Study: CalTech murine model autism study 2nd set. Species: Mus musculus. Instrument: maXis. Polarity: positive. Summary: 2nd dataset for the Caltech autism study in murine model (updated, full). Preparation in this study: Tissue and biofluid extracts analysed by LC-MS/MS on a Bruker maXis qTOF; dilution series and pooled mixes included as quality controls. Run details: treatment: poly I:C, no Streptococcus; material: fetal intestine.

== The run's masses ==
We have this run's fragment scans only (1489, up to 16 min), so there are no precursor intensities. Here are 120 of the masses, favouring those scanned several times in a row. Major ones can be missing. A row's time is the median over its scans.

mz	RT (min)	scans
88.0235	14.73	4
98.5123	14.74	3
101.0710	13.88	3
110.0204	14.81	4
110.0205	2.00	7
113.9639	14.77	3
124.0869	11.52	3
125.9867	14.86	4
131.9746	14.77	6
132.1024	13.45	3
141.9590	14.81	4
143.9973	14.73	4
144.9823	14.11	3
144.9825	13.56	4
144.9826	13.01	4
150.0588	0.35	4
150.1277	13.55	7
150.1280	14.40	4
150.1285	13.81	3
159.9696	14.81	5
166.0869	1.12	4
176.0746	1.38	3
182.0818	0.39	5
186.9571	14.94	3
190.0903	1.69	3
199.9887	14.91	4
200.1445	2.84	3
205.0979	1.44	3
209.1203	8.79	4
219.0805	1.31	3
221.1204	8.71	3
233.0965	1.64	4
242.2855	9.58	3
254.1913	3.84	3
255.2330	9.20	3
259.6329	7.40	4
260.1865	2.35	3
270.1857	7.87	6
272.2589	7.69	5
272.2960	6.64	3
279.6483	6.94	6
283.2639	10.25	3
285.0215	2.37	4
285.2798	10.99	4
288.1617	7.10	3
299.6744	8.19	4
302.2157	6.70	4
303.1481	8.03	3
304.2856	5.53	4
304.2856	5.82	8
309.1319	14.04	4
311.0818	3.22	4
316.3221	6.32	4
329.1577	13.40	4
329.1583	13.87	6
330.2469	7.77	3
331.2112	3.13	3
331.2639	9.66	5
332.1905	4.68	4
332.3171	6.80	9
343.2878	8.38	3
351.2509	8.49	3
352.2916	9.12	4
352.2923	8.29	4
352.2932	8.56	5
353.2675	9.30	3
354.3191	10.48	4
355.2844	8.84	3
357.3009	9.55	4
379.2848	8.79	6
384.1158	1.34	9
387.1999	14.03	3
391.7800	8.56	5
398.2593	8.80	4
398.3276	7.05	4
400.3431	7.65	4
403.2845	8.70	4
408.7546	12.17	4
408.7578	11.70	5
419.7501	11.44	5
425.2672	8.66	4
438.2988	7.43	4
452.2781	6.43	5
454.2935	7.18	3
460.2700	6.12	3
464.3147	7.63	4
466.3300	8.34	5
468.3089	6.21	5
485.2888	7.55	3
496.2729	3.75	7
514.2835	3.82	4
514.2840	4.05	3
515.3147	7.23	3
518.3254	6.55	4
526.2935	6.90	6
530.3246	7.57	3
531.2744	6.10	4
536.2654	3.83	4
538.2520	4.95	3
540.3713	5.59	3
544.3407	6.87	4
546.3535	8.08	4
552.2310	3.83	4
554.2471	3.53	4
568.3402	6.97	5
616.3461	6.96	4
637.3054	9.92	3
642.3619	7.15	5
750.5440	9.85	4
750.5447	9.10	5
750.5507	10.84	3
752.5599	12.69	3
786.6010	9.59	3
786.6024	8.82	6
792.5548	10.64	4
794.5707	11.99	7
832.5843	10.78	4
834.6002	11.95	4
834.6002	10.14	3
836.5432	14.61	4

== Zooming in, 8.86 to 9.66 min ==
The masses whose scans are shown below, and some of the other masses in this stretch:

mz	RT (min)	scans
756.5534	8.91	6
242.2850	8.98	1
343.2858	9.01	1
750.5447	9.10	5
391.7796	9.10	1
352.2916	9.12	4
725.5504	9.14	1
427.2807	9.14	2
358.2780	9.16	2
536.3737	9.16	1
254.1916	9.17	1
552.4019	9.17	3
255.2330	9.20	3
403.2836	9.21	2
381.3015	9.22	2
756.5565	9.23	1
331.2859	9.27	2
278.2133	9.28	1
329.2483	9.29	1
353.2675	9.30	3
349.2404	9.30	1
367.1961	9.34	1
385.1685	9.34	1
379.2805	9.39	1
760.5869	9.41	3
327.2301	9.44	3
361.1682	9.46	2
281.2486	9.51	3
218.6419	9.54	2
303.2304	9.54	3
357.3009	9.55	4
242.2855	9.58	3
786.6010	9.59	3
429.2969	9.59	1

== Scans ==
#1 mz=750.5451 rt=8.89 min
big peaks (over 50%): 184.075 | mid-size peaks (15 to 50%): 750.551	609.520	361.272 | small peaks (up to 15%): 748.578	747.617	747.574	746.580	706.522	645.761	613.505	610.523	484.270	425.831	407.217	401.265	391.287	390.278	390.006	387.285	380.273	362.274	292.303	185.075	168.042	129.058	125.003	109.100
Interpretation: Ion formula probably C43H77NO7P+. Likely class: Glycerophospholipids.
Peaks:
  750.551 C43H77NO7P+ (precursor)
  706.522 C41H73NO6P+
  390.278 C20H41NO4P+
  184.075 C5H15NO4P+

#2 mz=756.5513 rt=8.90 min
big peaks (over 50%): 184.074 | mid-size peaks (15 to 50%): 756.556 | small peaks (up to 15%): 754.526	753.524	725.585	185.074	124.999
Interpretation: phosphatidylcholine; PC 34:3; C42H78NO8P; [M+H]+. Sum composition; the individual chains are not resolved.
Peaks:
  756.556 C42H79NO8P+ (precursor)
  184.074 C5H15NO4P+

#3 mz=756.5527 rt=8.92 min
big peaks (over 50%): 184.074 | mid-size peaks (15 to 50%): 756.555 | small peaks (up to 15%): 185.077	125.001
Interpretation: PC 34:3, C42H78NO8P, [M+H]+; phosphatidylcholine by its class-specific fragments. Sum composition; the individual chains are not resolved.
Peaks:
  756.555 C42H79NO8P+ (precursor)
  184.074 C5H15NO4P+

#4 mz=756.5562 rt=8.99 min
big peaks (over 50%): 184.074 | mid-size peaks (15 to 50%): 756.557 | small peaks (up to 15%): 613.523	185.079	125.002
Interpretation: PC 34:3, C42H78NO8P, [M+H]+; phosphatidylcholine by its class-specific fragments. Only the total of carbons and double bonds is known.
Peaks:
  756.557 C42H79NO8P+ (precursor)
  184.074 C5H15NO4P+

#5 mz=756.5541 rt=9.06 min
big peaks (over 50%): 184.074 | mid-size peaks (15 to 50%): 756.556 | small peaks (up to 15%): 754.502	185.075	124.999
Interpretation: Lipid: PC 34:3 (C42H78NO8P, [M+H]+). Sum composition; the individual chains are not resolved.
Peaks:
  756.556 C42H79NO8P+ (precursor)
  184.074 C5H15NO4P+

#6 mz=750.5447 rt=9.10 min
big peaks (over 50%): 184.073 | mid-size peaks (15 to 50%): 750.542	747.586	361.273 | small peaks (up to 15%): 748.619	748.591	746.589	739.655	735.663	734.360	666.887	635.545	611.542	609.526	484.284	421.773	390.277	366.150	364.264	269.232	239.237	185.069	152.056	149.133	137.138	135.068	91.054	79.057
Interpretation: Ion formula probably C43H77NO7P+.
Peaks:
  750.542 C43H77NO7P+ (precursor)
  611.542 C41H71O3+
  609.526 C41H69O3+
  484.284 C25H43NO6P+
  390.277 C20H41NO4P+
  361.273 C23H37O3+
  239.237 C16H31O+
  184.073 C5H15NO4P+

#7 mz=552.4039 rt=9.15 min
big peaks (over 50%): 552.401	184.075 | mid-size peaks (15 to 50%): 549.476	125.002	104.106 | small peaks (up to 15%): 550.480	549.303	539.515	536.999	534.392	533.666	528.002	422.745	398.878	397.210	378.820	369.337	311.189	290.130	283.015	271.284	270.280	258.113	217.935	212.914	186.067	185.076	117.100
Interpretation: Level 3: LPC 20:0 | C28H58NO7P | [M+H]+.
Peaks:
  552.401 C28H59NO7P+ (precursor)
  534.392 C28H57NO6P+
  369.337 C23H45O3+
  270.280 C17H36NO+
  184.075 C5H15NO4P+

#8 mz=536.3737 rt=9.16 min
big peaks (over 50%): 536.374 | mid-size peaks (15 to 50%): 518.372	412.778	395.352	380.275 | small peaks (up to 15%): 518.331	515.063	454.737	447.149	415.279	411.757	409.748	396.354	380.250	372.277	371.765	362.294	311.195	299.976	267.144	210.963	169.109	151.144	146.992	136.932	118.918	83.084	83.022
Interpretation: Ion formula probably C27H55NO7P+. A better scan would help confirm this.

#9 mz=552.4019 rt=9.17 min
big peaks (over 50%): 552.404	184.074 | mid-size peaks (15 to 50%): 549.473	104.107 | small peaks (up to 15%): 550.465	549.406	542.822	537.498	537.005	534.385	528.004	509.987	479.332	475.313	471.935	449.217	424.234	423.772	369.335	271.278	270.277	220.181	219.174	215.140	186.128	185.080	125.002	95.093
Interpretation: Fragments are those of a lysophosphatidylcholine. Mass fits LPC 20:0, C28H58NO7P, as [M+H]+. Branching and the place of the chain on the backbone are not determined.
Peaks:
  552.404 C28H59NO7P+ (precursor)
  219.174 C15H23O+
  186.128 C13H16N+
  184.074 C5H15NO4P+
  104.107 C5H14NO+

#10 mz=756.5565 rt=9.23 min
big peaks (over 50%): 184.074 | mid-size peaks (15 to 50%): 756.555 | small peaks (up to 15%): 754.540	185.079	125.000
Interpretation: Fragments are those of a phosphatidylcholine. Mass fits PC 34:3, C42H78NO8P, as [M+H]+.
Peaks:
  756.555 C42H79NO8P+ (precursor)
  184.074 C5H15NO4P+

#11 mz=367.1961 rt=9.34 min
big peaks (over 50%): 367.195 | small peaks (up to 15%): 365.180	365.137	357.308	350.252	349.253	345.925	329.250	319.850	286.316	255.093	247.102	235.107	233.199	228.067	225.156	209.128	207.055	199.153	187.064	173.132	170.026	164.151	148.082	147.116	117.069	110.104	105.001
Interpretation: Unassigned.

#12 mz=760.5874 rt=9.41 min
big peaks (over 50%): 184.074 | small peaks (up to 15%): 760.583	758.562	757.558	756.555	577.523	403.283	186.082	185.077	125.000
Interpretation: [M+H]+ of PC 34:1, C42H82NO8P (rule-based lipid annotation). Sum composition; the individual chains are not resolved.
Peaks:
  760.583 C42H83NO8P+ (precursor)
  184.074 C5H15NO4P+
  125.000 C2H6O4P+

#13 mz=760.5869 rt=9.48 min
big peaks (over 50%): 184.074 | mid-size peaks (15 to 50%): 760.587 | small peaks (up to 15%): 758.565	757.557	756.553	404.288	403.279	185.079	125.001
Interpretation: PC 34:1, C42H82NO8P, [M+H]+; phosphatidylcholine by its class-specific fragments. Only the total of carbons and double bonds is known.
Peaks:
  760.587 C42H83NO8P+ (precursor)
  184.074 C5H15NO4P+
  125.001 C2H6O4P+

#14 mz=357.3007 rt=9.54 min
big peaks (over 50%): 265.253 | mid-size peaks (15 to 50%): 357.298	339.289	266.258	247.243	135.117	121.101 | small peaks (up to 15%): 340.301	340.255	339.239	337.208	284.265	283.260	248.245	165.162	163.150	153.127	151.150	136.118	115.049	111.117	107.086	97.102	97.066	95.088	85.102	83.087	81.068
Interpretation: C21H40O4, [M+H]+: MG 18:1 or an isomer (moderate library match). The chain is known only by its carbons and double bonds.
Peaks:
  357.298 C21H41O4+ (precursor)
  339.289 C21H39O3+
  265.253 C18H33O+
  247.243 C18H31+
  153.127 C10H17O+
  135.117 C10H15+
  121.101 C9H13+
  111.117 C8H15+
  107.086 C8H11+
  97.102 C7H13+
  97.066 C6H9O+

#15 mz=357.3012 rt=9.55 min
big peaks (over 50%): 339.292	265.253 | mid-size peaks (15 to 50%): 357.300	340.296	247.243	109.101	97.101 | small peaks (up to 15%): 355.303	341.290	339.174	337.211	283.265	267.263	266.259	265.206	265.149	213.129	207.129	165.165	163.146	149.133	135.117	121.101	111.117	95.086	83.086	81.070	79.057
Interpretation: Ion C21H41O4+, likely [M+H]+ of C21H40O4; structure open.
Peaks:
  357.300 C21H41O4+ (precursor)
  283.265 C18H35O2+
  265.253 C18H33O+
  247.243 C18H31+
  165.165 C12H21+
  149.133 C11H17+
  135.117 C10H15+
  111.117 C8H15+
  109.101 C8H13+
  97.101 C7H13+
  95.086 C7H11+
  83.086 C6H11+
  81.070 C6H9+

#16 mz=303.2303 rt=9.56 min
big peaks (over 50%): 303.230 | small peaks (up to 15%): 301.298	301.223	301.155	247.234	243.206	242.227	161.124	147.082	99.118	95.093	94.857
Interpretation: Ion formula C18H32NaO2+; adduct and structure open. This ion alone may not settle the call.

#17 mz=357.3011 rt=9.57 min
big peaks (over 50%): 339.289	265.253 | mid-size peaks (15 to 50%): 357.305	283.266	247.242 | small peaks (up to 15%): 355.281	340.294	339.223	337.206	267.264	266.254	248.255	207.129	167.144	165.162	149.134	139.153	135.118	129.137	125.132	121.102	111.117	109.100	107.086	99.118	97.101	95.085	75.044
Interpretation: C21H40O4, [M+H]+: MG 18:1 or an isomer (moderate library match). Double-bond position and branching are not determined.
Peaks:
  357.305 C21H41O4+ (precursor)
  339.289 C21H39O3+
  265.253 C18H33O+
  247.242 C18H31+
  167.144 C11H19O+
  135.118 C10H15+
  125.132 C9H17+
  121.102 C9H13+
  111.117 C8H15+
  107.086 C8H11+
  97.101 C7H13+
  95.085 C7H11+
  75.044 C3H7O2+

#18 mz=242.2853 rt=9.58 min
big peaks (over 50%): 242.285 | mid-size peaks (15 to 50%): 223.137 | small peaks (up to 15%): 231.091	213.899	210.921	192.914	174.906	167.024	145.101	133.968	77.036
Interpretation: Ion formula probably C16H36N+. A better scan would help confirm this.

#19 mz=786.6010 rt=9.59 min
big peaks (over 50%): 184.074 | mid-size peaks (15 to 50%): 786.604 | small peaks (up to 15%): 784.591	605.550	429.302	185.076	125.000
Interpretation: PC 36:2, C44H84NO8P, [M+H]+; phosphatidylcholine by its class-specific fragments.
Peaks:
  786.604 C44H85NO8P+ (precursor)
  429.302 C27H41O4+
  184.074 C5H15NO4P+
  125.000 C2H6O4P+

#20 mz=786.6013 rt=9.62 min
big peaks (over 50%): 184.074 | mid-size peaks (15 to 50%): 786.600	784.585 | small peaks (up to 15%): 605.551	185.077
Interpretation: Fragments are those of a phosphatidylcholine. Mass fits PC 36:2, C44H84NO8P, as [M+H]+.
Peaks:
  786.600 C44H85NO8P+ (precursor)
  605.551 C39H73O4+
  184.074 C5H15NO4P+

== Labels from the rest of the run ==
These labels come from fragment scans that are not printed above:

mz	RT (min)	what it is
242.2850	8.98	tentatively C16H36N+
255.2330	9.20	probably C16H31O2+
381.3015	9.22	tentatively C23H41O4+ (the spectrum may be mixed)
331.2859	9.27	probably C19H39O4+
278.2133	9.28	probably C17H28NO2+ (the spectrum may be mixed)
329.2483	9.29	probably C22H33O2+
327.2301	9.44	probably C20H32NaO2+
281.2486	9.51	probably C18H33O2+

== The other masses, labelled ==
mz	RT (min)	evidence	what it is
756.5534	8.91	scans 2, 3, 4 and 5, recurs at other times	PC 34:3, C42H78NO8P [M+H]+ (perhaps background, or a peak's tail)
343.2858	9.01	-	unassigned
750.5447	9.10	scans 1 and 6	tentatively C43H77NO7P+
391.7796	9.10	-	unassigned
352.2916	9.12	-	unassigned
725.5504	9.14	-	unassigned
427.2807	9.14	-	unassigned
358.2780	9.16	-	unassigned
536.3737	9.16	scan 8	tentatively C27H55NO7P+
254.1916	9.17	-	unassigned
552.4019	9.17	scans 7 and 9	LPC 20:0, C28H58NO7P [M+H]+
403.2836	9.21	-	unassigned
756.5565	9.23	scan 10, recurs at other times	PC 34:3, C42H78NO8P [M+H]+ (perhaps background, or a peak's tail)
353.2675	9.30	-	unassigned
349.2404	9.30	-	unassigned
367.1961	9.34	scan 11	unassigned
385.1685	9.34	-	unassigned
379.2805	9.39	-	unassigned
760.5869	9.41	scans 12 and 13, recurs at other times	PC 34:1, C42H82NO8P [M+H]+ (perhaps background, or a peak's tail)
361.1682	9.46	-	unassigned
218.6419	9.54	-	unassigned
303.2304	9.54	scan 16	probably C18H32NaO2+
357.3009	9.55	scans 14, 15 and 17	tentatively MG 18:1 or an isomer, C21H40O4 [M+H]+
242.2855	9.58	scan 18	tentatively C16H36N+
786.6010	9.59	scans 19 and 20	PC 36:2, C44H84NO8P [M+H]+
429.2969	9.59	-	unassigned